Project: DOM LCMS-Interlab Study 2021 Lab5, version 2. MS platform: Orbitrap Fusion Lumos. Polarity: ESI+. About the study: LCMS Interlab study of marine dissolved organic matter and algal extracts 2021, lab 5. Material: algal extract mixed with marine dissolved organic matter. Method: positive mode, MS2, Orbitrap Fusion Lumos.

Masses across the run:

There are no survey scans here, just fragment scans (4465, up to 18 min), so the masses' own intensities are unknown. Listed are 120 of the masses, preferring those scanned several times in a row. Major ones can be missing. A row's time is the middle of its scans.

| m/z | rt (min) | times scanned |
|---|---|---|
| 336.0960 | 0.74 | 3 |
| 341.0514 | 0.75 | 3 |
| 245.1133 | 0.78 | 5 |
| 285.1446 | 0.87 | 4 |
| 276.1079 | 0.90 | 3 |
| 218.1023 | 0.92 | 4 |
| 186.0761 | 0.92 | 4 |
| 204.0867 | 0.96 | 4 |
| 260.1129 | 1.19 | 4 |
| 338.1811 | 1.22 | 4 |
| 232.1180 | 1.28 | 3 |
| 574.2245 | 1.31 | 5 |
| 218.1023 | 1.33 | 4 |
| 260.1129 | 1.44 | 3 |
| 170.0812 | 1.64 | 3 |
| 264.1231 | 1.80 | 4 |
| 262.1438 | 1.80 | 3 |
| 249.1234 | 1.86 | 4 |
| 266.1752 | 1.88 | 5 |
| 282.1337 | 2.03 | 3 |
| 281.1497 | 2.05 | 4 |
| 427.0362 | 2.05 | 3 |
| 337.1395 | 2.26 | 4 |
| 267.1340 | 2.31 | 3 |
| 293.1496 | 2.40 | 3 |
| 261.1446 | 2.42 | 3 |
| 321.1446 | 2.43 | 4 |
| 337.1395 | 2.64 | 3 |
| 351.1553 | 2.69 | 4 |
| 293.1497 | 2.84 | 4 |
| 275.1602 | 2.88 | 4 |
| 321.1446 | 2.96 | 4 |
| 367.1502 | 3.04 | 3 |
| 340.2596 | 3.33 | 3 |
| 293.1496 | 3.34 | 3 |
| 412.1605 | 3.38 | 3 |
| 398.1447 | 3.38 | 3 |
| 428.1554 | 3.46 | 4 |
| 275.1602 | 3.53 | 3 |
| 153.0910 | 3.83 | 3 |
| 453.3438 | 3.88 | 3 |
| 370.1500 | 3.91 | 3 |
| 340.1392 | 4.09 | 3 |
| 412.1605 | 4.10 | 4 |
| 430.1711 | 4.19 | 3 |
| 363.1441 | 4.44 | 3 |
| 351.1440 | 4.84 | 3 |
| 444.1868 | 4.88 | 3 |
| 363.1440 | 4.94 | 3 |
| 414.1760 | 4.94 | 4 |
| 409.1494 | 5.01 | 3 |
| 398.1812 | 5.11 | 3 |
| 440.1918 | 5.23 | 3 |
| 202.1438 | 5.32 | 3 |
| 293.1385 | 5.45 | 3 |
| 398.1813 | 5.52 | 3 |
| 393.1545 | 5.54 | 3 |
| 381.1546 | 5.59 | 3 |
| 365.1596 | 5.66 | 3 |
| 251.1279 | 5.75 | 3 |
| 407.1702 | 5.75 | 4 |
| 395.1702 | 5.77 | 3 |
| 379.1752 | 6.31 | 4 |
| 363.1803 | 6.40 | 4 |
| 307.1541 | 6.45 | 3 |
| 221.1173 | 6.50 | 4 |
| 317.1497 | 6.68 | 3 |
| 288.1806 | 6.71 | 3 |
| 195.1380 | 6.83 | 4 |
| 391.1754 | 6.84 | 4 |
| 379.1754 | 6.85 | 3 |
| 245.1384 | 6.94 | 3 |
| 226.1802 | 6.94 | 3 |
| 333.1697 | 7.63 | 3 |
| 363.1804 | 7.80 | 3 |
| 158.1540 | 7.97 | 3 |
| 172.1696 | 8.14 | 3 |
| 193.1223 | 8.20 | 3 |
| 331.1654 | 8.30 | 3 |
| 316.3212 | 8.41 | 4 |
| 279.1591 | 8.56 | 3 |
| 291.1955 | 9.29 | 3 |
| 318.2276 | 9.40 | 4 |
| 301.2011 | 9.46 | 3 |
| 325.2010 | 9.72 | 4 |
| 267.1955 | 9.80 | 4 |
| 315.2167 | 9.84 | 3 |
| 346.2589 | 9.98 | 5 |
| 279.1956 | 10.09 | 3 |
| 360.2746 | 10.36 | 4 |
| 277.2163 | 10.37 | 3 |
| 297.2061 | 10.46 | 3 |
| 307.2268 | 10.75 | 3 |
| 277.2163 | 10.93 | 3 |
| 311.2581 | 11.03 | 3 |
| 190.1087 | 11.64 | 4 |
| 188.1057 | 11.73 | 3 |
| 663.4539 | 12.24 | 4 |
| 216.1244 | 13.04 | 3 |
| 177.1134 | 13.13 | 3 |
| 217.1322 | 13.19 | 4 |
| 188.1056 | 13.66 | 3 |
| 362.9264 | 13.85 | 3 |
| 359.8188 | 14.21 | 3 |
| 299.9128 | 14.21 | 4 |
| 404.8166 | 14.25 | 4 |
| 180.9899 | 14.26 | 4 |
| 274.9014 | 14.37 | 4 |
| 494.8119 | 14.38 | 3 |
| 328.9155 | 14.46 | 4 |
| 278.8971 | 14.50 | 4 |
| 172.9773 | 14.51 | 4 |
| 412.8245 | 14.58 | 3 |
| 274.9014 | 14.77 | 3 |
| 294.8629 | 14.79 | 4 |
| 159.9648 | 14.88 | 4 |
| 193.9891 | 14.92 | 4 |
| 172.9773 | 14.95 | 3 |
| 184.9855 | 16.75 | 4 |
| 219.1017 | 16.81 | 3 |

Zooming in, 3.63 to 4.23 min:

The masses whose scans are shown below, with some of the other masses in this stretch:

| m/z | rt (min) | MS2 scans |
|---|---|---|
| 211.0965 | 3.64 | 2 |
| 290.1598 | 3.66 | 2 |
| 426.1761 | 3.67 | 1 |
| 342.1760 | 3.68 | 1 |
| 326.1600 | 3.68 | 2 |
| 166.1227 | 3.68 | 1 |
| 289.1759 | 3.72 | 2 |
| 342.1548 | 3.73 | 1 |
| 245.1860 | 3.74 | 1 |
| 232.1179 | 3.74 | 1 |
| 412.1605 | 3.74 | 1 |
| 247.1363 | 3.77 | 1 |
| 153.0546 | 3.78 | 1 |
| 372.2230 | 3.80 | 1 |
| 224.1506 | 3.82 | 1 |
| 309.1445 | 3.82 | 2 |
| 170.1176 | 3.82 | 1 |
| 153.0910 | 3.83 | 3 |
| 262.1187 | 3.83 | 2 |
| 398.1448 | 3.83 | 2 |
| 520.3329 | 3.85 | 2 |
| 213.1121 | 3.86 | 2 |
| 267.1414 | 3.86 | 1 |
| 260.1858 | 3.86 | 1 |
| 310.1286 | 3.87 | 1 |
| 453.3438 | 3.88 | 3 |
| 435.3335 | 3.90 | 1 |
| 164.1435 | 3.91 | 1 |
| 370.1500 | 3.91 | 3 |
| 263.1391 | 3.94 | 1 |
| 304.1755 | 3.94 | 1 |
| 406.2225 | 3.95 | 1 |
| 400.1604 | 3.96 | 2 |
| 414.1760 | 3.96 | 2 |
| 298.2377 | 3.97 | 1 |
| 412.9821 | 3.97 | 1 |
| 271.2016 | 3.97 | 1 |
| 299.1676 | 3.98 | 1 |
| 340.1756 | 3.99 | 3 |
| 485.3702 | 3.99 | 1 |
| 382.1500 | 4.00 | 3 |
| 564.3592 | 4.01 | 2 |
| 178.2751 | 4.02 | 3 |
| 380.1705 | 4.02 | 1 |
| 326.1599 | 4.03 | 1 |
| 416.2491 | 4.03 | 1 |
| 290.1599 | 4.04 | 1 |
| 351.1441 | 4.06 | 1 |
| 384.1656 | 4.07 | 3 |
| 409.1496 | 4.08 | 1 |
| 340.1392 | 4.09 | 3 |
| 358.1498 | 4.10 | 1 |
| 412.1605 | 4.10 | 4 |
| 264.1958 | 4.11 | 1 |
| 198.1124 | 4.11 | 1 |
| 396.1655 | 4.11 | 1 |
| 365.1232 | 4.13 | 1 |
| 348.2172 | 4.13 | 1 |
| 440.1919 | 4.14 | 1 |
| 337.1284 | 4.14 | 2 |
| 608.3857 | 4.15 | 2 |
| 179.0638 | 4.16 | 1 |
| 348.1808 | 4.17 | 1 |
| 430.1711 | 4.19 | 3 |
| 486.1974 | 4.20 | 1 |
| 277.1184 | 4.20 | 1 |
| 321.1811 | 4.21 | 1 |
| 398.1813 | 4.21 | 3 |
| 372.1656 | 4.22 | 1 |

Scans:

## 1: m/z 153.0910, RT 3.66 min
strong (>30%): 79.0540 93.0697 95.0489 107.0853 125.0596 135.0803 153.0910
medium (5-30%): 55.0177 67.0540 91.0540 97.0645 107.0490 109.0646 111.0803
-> Composition C9H13O2+; not identified further.
Peak formulas, by exact mass: 153.0910 C9H13O2+ precursor | 135.0803 C9H11O+ (loss of H2O) | 125.0596 C7H9O2+ (loss of C2H4) | 111.0803 C7H11O+ (loss of C2H2O) | 109.0646 C7H9O+ (loss of C2H4O) | 107.0853 C8H11+ (loss of CH2O2) | 107.0490 C7H7O+ (loss of C2H6O) | 97.0645 C6H9O+ (loss of C3H4O) | 95.0489 C6H7O+ (loss of C3H6O) | 93.0697 C7H9+ (loss of C2H4O2) | 91.0540 C7H7+ (loss of C2H6O2) | 79.0540 C6H7+ (loss of C3H6O2) | 67.0540 C5H7+ (loss of C4H6O2) | 55.0177 C3H3O+ (loss of C6H10O)

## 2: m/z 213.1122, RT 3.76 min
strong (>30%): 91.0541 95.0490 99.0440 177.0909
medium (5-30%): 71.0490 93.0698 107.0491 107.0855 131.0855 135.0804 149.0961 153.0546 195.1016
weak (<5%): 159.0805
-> Ion C11H17O4+, likely [M+H]+ of C11H16O4; structure open.
Candidates for C11H16O4 [M+H]+, with the chance of each: 1-(2-methyl-5-oxooxolan-2-yl)hexane-2,5-dione, CC(=O)CCC(=O)CC1(C)CCC(=O)O1 0.28 | 4-[(2-methyl-5-oxooxolan-2-yl)methyl]pent-4-enoic acid, C=C(CCC(=O)O)CC1(C)CCC(=O)O1 0.04 | none of these 0.68
Peak formulas, by exact mass: 195.1016 C11H15O3+ (loss of H2O) | 177.0909 C11H13O2+ (loss of 2 H2O) | 159.0805 C11H11O+ (loss of 3 H2O) | 153.0546 C8H9O3+ (loss of C3H8O) | 149.0961 C10H13O+ (loss of CH2O2 + H2O) | 135.0804 C9H11O+ (loss of C2H6O3) | 131.0855 C10H11+ | 107.0855 C8H11+ (loss of C3H6O4) | 107.0491 C7H7O+ (loss of C4H10O3) | 99.0440 C5H7O2+ (loss of C6H10O2) | 95.0490 C6H7O+ (loss of C5H10O3) | 93.0698 C7H9+ (loss of C4H8O4) | 91.0541 C7H7+ (loss of C4H10O4) | 71.0490 C4H7O+ (loss of C7H10O3)

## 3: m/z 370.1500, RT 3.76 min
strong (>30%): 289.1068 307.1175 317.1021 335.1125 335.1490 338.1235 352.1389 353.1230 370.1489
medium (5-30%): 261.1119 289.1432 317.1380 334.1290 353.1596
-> Composition C17H24NO8+; not identified further.
Peak formulas, by exact mass: 370.1489 C17H24NO8+ precursor | 353.1230 C17H21O8+ (loss of NH3) | 352.1389 C17H22NO7+ (loss of H2O) | 338.1235 C16H20NO7+ (loss of CH4O) | 335.1125 C17H19O7+ (loss of H2O + NH3) | 317.1021 C17H17O6+ (loss of 2 H2O + NH3) | 307.1175 C16H19O6+ (loss of CH5NO2) | 289.1068 C16H17O5+ | 261.1119 C15H17O4+ (loss of C2H7NO4)

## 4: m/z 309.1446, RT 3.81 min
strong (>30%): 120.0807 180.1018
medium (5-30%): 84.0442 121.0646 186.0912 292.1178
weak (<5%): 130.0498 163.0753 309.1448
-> Ion C15H21N2O5+, likely [M+H]+ of C15H20N2O5; structure open. Likely class: Carboxylic acids and derivatives.
Candidates for C15H20N2O5 [M+H]+, with the chance of each: COC(=O)C(Cc1ccccc1)NC(=O)CCC(N)C(=O)O (in silico) 0.23 | none of these 0.77
Peak formulas, by exact mass: 309.1448 C15H21N2O5+ precursor | 292.1178 C15H18NO5+ (loss of NH3) | 186.0912 C12H12NO+ (loss of C3H9NO4) | 180.1018 C10H14NO2+ (loss of C5H7NO3) | 163.0753 C10H11O2+ (loss of C5H10N2O3) | 130.0498 C5H8NO3+ (loss of C10H13NO2) | 121.0646 C8H9O+ (loss of C7H12N2O4) | 120.0807 C8H10N+ (loss of C7H11NO5) | 84.0442 C4H6NO+

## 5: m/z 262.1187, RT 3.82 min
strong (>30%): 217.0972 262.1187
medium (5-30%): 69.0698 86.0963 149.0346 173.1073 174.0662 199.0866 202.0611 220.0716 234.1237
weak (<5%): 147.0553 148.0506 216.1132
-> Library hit: Imazapyr; C13H15N3O3; [M+H]+; CC(C)C1(C)N=C(c2ncccc2C(=O)O)NC1=O.
Peak formulas, by exact mass: 262.1187 C13H16N3O3+ precursor | 234.1237 C12H16N3O2+ (loss of CO) | 220.0716 C10H10N3O3+ (loss of C3H6) | 217.0972 C12H13N2O2+ (loss of CH3NO) | 216.1132 C12H14N3O+ (loss of CH2O2) | 202.0611 C10H8N3O2+ (loss of C3H8O) | 199.0866 C12H11N2O+ (loss of CH5NO2) | 174.0662 C9H8N3O+ (loss of C4H8O2) | 173.1073 C11H13N2+ (loss of C2H3NO3) | 149.0346 C7H5N2O2+ (loss of C6H11NO) | 148.0506 C7H6N3O+ (loss of C6H10O2) | 147.0553 C8H7N2O+ (loss of C5H9NO2) | 86.0963 C5H12N+ (loss of C8H4N2O3) | 69.0698 C5H9+ (loss of C8H7N3O3)

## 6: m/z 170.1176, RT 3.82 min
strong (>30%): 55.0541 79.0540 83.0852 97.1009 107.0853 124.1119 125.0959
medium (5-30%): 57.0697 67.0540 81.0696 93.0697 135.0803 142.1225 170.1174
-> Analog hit: Azelaic acid | O=C(O)CCCCCCCC(=O)O | [M+H-H2O]+ | delta -0.9840 | +HN -O. That gives C9H16NO2+. Reads as O replaced by NH (such as acid to amide). Treat the relationship as a lead only.
Peak formulas, by exact mass: 170.1174 C9H16NO2+ precursor | 135.0803 C9H11O+ (loss of H2O + NH3) | 125.0959 C8H13O+ (loss of CH3NO) | 124.1119 C8H14N+ (loss of CH2O2) | 107.0853 C8H11+ (loss of CH5NO2) | 97.1009 C7H13+ (loss of C2H3NO2) | 93.0697 C7H9+ (loss of C2H7NO2) | 83.0852 C6H11+ (loss of C3H5NO2) | 81.0696 C6H9+ (loss of C3H7NO2) | 79.0540 C6H7+ (loss of C3H9NO2) | 67.0540 C5H7+ (loss of C4H9NO2) | 55.0541 C4H7+ (loss of C5H9NO2)

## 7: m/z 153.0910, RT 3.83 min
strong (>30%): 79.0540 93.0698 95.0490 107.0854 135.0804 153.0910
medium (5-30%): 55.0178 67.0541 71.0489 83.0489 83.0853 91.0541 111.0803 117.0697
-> Composition C9H13O2+; not identified further. May be an in-source fragment.
Peak formulas, by exact mass: 153.0910 C9H13O2+ precursor | 135.0804 C9H11O+ (loss of H2O) | 117.0697 C9H9+ (loss of 2 H2O) | 111.0803 C7H11O+ (loss of C2H2O) | 107.0854 C8H11+ (loss of CH2O2) | 95.0490 C6H7O+ (loss of C3H6O) | 93.0698 C7H9+ (loss of C2H4O2) | 91.0541 C7H7+ (loss of C2H6O2) | 83.0853 C6H11+ (loss of C3H2O2) | 83.0489 C5H7O+ (loss of C4H6O) | 79.0540 C6H7+ (loss of C3H6O2) | 71.0489 C4H7O+ (loss of C5H6O) | 67.0541 C5H7+ (loss of C4H6O2) | 55.0178 C3H3O+ (loss of C6H10O)

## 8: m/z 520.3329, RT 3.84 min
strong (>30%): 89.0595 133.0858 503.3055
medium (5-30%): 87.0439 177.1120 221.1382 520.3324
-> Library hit: undecaethylene glycol; C22H46O12; [M+NH4]+; OCCOCCOCCOCCOCCOCCOCCOCCOCCOCCOCCO. Class: Organic oxygen compounds > Organooxygen compounds.
Peak formulas, by exact mass: 520.3324 C22H50NO12+ precursor | 503.3055 C22H47O12+ (loss of NH3) | 221.1382 C10H21O5+ (piece *CCOCCOCCOCCOCCO) | 177.1120 C8H17O4+ (piece *CCOCCOCCOCCO) | 133.0858 C6H13O3+ (piece *CCOCCOCCO) | 89.0595 C4H9O2+ (piece *CCOCCO) | 87.0439 C4H7O2+

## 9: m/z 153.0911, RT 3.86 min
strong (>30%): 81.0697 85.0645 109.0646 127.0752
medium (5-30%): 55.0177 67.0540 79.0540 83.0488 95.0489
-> Composition C9H13O2+; not identified further. May be an in-source fragment.
Peak formulas, by exact mass: 127.0752 C7H11O2+ (loss of C2H2) | 109.0646 C7H9O+ (loss of C2H4O) | 95.0489 C6H7O+ (loss of C3H6O) | 85.0645 C5H9O+ (loss of C4H4O) | 83.0488 C5H7O+ (loss of C4H6O) | 81.0697 C6H9+ (loss of C3H4O2) | 79.0540 C6H7+ (loss of C3H6O2) | 67.0540 C5H7+ (loss of C4H6O2) | 55.0177 C3H3O+ (loss of C6H10O)

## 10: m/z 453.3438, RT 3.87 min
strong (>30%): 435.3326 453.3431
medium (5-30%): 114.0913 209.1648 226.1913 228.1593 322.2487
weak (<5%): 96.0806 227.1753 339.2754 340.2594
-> Composition C24H45N4O4+; not identified further.
Peak formulas, by exact mass: 453.3431 C24H45N4O4+ precursor | 435.3326 C24H43N4O3+ (loss of H2O) | 340.2594 C18H34N3O3+ (loss of C6H11NO) | 339.2754 C18H35N4O2+ (loss of C6H10O2) | 322.2487 C18H32N3O2+ (loss of C6H13NO2) | 228.1593 C12H22NO3+ | 227.1753 C12H23N2O2+ | 226.1913 C12H24N3O+ | 209.1648 C12H21N2O+ | 114.0913 C6H12NO+ | 96.0806 C6H10N+

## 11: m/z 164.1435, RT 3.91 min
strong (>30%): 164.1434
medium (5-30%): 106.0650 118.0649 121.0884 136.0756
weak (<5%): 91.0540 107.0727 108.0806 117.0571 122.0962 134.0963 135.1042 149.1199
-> Ion C11H18N+, likely [M+H]+ of C11H17N; structure open. Likely class: Pyridines and derivatives.
Candidates for C11H17N [M+H]+, with the chance of each: 2-butyl-5-ethylpyridine, CCCCc1ccc(CC)cn1 0.44 | CCCCc1cncc(CC)c1 (in silico) 0.04 | none of these 0.52
Peak formulas, by exact mass: 164.1434 C11H18N+ precursor | 149.1199 C10H15N+• | 134.0963 C9H12N+ (loss of C2H6) | 122.0962 C8H12N+ (loss of C3H6) | 121.0884 C8H11N+• | 108.0806 C7H10N+ (loss of C4H8) | 106.0650 C7H8N+ (loss of C4H10) | 91.0540 C7H7+ (loss of C4H11N)

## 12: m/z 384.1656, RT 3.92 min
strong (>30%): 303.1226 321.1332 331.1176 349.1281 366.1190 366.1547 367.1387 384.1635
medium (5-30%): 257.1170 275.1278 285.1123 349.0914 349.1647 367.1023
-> Composition C18H26NO8+; not identified further.
Peak formulas, by exact mass: 384.1635 C18H26NO8+ precursor | 367.1387 C18H23O8+ (loss of NH3) | 366.1547 C18H24NO7+ (loss of H2O) | 349.1281 C18H21O7+ (loss of H2O + NH3) | 331.1176 C18H19O6+ (loss of 2 H2O + NH3) | 321.1332 C17H21O6+ (loss of CH5NO2) | 303.1226 C17H19O5+ | 285.1123 C17H17O4+ | 275.1278 C16H19O4+ (loss of C2H7NO4) | 257.1170 C16H17O3+

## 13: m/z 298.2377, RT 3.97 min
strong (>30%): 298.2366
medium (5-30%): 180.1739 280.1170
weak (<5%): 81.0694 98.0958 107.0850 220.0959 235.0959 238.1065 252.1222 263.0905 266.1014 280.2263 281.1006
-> Composition C17H32NO3+; not identified further.

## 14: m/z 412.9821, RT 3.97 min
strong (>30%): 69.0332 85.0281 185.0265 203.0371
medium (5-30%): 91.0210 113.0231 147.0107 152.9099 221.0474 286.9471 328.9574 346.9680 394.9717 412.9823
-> Losses from the precursor: H2O to 394.9717. Fragments with one fitting formula: 113.0231 C5H5O3+, 85.0281 C4H5O2+, 69.0332 C4H5O+.

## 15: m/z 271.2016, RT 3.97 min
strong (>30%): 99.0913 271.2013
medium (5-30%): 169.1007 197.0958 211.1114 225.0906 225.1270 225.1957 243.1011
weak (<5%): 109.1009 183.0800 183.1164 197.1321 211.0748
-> Best ion formula, uncertain: C14H27N2O3+. This scan alone may not settle the call.

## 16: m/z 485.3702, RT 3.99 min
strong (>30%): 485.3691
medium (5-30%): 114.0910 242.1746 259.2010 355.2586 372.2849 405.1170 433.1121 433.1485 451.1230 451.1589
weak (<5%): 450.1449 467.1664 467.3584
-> Best ion formula, uncertain: C25H49N4O5+.
Peak formulas, by exact mass: 485.3691 C25H49N4O5+ precursor | 467.3584 C25H47N4O4+ (loss of H2O) | 372.2849 C19H38N3O4+ (loss of C6H11NO) | 355.2586 C19H35N2O4+ (loss of C6H14N2O) | 259.2010 C13H27N2O3+ | 242.1746 C13H24NO3+ | 114.0910 C6H12NO+

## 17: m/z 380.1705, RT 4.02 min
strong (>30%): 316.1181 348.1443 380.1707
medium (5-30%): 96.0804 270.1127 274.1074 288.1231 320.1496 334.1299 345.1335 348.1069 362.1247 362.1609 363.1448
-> Composition C19H26NO7+; not identified further.
Peak formulas, by exact mass: 380.1707 C19H26NO7+ precursor | 348.1443 C18H22NO6+ (loss of CH4O) | 345.1335 C19H21O6+ (loss of H2O + NH3) | 320.1496 C17H22NO5+ (loss of C2H4O2) | 316.1181 C17H18NO5+ | 288.1231 C16H18NO4+ (loss of C3H8O3) | 274.1074 C15H16NO4+ (loss of C4H10O3) | 270.1127 C16H16NO3+ | 96.0804 C6H10N+

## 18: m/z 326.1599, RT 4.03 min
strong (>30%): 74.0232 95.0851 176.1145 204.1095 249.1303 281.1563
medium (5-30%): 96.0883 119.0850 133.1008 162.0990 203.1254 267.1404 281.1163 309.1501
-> Best ion formula, uncertain: C16H24NO6+. Some main peaks are unassigned, so the spectrum may be mixed.

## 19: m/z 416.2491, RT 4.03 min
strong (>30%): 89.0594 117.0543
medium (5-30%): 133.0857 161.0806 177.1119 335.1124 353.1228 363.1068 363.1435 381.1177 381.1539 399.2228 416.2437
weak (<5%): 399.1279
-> Tentatively COC(=O)COCCOCCOCCOCCOCCOCCOCCO or a related isomer (C17H34O10, [M+NH4]+). Likely class: Carboxylic acids and derivatives.
Candidates for C17H34O10 [M+NH4]+, with the chance of each: COC(=O)COCCOCCOCCOCCOCCOCCOCCO 0.38 | none of these 0.62
Peak formulas, by exact mass: 416.2437 C17H38NO10+ precursor | 399.2228 C17H35O10+ (loss of NH3) | 177.1119 C8H17O4+ | 161.0806 C7H13O4+ | 133.0857 C6H13O3+ | 117.0543 C5H9O3+ | 89.0594 C4H9O2+

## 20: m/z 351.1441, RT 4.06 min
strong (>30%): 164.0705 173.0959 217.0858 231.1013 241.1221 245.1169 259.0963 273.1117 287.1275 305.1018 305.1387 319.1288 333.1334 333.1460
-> Ion C18H23O7+, likely [M+H]+ of C18H22O7; structure open.
Peak formulas, by exact mass: 333.1334 C18H21O6+ (loss of H2O) | 305.1387 C17H21O5+ (loss of CH2O2) | 305.1018 C16H17O6+ (loss of C2H6O) | 287.1275 C17H19O4+ (loss of CH2O2 + H2O) | 273.1117 C16H17O4+ (loss of C2H6O3) | 259.0963 C15H15O4+ (loss of C3H8O3) | 245.1169 C15H17O3+ (loss of C3H6O4) | 241.1221 C16H17O2+ (loss of C2H6O5) | 231.1013 C14H15O3+ (loss of C4H8O4) | 217.0858 C13H13O3+ (loss of C5H10O4) | 173.0959 C12H13O+ (loss of C6H10O6)

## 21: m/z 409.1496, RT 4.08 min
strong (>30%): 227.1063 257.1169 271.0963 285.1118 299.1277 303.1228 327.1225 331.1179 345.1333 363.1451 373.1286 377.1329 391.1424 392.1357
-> Losses from the precursor: 2 H2O to 373.1286, CH2O2 + H2O to 345.1333.

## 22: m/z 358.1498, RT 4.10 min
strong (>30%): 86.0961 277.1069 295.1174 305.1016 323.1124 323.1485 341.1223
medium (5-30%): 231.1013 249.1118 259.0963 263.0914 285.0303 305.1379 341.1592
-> Composition C16H24NO8+; not identified further.
Peak formulas, by exact mass: 341.1223 C16H21O8+ (loss of NH3) | 323.1124 C16H19O7+ (loss of H2O + NH3) | 305.1016 C16H17O6+ (loss of 2 H2O + NH3) | 295.1174 C15H19O6+ (loss of CH5NO2) | 277.1069 C15H17O5+ | 263.0914 C14H15O5+ | 259.0963 C15H15O4+ | 249.1118 C14H17O4+ (loss of C2H7NO4) | 231.1013 C14H15O3+

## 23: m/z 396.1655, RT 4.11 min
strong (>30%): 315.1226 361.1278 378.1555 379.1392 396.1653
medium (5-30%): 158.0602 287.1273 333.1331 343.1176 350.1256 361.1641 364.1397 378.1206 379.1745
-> Composition C19H26NO8+; not identified further.
Peak formulas, by exact mass: 396.1653 C19H26NO8+ precursor | 361.1278 C19H21O7+ (loss of H2O + NH3) | 343.1176 C19H19O6+ (loss of 2 H2O + NH3) | 333.1331 C18H21O6+ (loss of CH5NO2) | 315.1226 C18H19O5+ | 287.1273 C17H19O4+ (loss of C2H7NO4) | 158.0602 C10H8NO+

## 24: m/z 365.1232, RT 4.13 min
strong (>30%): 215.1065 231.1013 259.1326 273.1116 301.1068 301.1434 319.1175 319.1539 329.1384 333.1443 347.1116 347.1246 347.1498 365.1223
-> Composition C18H21O8+; not identified further. May be an in-source fragment.
Peak formulas, by exact mass: 365.1223 C18H21O8+ precursor | 347.1116 C18H19O7+ (loss of H2O) | 319.1175 C17H19O6+ (loss of CH2O2) | 301.1068 C17H17O5+ (loss of CH2O2 + H2O) | 273.1116 C16H17O4+ (loss of C2H4O4) | 259.1326 C16H19O3+ (loss of C2H2O5) | 231.1013 C14H15O3+ (loss of C4H6O5) | 215.1065 C14H15O2+ (loss of C4H6O6)

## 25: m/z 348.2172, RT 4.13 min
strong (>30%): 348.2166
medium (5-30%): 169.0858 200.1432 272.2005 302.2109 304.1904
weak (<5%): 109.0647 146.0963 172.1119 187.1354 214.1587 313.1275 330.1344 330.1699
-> Ion C20H30NO4+, likely [M+H]+ of C20H29NO4; structure open.
Peak formulas, by exact mass: 348.2166 C20H30NO4+ precursor | 304.1904 C18H26NO3+ (loss of C2H4O) | 302.2109 C19H28NO2+ (loss of CH2O2) | 272.2005 C18H26NO+ (loss of C2H4O3) | 214.1587 C15H20N+ (loss of C5H10O4) | 200.1432 C14H18N+ (loss of C6H12O4) | 187.1354 C13H17N+• | 172.1119 C12H14N+ (loss of C8H16O4) | 169.0858 C9H13O3+ (loss of C11H17NO) | 146.0963 C10H12N+ | 109.0647 C7H9O+

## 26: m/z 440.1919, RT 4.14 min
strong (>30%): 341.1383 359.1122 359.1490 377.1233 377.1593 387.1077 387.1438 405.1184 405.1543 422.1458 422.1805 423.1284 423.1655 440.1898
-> Composition C21H30NO9+; not identified further.
Peak formulas, by exact mass: 440.1898 C21H30NO9+ precursor | 422.1805 C21H28NO8+ (loss of H2O) | 405.1543 C21H25O8+ (loss of H2O + NH3) | 387.1438 C21H23O7+ (loss of 2 H2O + NH3) | 377.1593 C20H25O7+ (loss of CH5NO2) | 377.1233 C19H21O8+ | 359.1490 C20H23O6+ | 359.1122 C19H19O7+ | 341.1383 C20H21O5+

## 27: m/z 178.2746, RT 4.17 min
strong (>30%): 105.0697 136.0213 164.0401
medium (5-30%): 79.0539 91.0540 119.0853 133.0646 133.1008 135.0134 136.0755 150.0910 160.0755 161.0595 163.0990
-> Unknown.

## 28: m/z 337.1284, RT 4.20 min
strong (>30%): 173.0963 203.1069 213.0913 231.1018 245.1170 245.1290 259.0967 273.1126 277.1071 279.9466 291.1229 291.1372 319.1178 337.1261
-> Ion C17H21O7+, likely [M+H]+ of C17H20O7; structure open.
Peak formulas, by exact mass: 337.1261 C17H21O7+ precursor | 319.1178 C17H19O6+ (loss of H2O) | 291.1229 C16H19O5+ (loss of CH2O2) | 277.1071 C15H17O5+ (loss of C2H4O2) | 273.1126 C16H17O4+ (loss of CH2O2 + H2O) | 259.0967 C15H15O4+ (loss of C2H6O3) | 245.1170 C15H17O3+ (loss of C2H4O4) | 231.1018 C14H15O3+ (loss of C3H6O4) | 213.0913 C14H13O2+ (loss of C3H8O5) | 203.1069 C13H15O2+ (loss of C4H6O5) | 173.0963 C12H13O+ (loss of C5H8O6)

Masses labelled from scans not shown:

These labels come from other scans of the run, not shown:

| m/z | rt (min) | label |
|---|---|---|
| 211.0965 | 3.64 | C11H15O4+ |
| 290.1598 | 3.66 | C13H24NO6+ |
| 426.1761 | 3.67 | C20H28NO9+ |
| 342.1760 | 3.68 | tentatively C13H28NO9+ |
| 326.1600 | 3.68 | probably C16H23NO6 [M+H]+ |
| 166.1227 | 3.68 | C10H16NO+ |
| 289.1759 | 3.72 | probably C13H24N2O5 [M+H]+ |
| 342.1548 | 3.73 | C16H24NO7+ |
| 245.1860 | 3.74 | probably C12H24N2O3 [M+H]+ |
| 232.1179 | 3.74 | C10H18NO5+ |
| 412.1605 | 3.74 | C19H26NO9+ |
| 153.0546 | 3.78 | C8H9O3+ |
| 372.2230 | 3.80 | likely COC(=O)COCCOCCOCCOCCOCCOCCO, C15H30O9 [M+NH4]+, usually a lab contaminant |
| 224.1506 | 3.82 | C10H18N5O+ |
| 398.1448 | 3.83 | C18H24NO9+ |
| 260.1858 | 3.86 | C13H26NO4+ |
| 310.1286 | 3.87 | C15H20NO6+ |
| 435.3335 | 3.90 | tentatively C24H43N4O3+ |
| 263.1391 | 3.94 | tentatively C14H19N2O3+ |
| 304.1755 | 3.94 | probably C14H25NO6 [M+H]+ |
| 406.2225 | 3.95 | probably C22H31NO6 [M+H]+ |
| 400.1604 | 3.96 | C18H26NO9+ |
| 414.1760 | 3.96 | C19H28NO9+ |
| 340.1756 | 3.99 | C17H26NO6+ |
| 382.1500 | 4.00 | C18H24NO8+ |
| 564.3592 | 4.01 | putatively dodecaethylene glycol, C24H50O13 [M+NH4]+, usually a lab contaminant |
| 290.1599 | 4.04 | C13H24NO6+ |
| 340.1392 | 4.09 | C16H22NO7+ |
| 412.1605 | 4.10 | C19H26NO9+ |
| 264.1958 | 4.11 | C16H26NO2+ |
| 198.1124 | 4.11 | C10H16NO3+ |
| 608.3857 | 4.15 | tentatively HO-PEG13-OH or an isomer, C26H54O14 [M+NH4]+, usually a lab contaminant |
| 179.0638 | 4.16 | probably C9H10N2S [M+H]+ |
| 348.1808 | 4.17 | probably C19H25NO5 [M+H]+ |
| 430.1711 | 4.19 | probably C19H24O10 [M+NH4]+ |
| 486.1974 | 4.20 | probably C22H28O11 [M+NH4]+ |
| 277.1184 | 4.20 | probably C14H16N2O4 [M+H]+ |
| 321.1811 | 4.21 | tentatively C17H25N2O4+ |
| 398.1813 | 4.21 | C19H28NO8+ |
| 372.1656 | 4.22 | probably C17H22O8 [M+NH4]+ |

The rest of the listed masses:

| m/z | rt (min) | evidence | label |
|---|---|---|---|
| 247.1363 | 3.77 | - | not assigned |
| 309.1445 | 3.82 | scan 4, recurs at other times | probably C15H20N2O5 [M+H]+ (perhaps background, or a peak's tail) |
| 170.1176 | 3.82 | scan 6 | C9H16NO2+ |
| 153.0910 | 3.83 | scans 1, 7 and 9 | C9H13O2+ |
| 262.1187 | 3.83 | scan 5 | putatively Imazapyr, C13H15N3O3 [M+H]+ |
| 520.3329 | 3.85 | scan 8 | putatively undecaethylene glycol, C22H46O12 [M+NH4]+, usually a lab contaminant |
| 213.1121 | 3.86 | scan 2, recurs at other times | probably C11H16O4 [M+H]+ (perhaps background, or a peak's tail) |
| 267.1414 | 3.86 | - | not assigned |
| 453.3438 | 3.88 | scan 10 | C24H45N4O4+ |
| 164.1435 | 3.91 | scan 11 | probably C11H17N [M+H]+ |
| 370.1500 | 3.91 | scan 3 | C17H24NO8+ |
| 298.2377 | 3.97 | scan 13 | probably C17H32NO3+ |
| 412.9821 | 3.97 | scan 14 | not assigned |
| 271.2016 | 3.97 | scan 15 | tentatively C14H27N2O3+ |
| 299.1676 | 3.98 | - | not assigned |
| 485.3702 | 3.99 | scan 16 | tentatively C25H49N4O5+ |
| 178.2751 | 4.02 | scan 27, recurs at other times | not assigned (perhaps background, or a peak's tail) |
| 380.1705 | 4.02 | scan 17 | C19H26NO7+ |
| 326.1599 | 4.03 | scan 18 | tentatively C16H24NO6+ (the spectrum may be mixed) |
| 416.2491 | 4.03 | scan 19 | tentatively COC(=O)COCCOCCOCCOCCOCCOCCOCCO or an isomer, C17H34O10 [M+NH4]+, usually a lab contaminant |
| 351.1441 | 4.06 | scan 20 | probably C18H22O7 [M+H]+ |
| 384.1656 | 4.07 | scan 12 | C18H26NO8+ |
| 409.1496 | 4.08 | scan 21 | not assigned |
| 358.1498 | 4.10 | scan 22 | C16H24NO8+ |
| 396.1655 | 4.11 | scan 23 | C19H26NO8+ |
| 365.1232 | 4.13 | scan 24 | probably C18H21O8+ |
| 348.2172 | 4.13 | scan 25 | probably C20H29NO4 [M+H]+ |
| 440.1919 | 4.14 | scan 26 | C21H30NO9+ |
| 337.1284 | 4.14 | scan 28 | probably C17H20O7 [M+H]+ |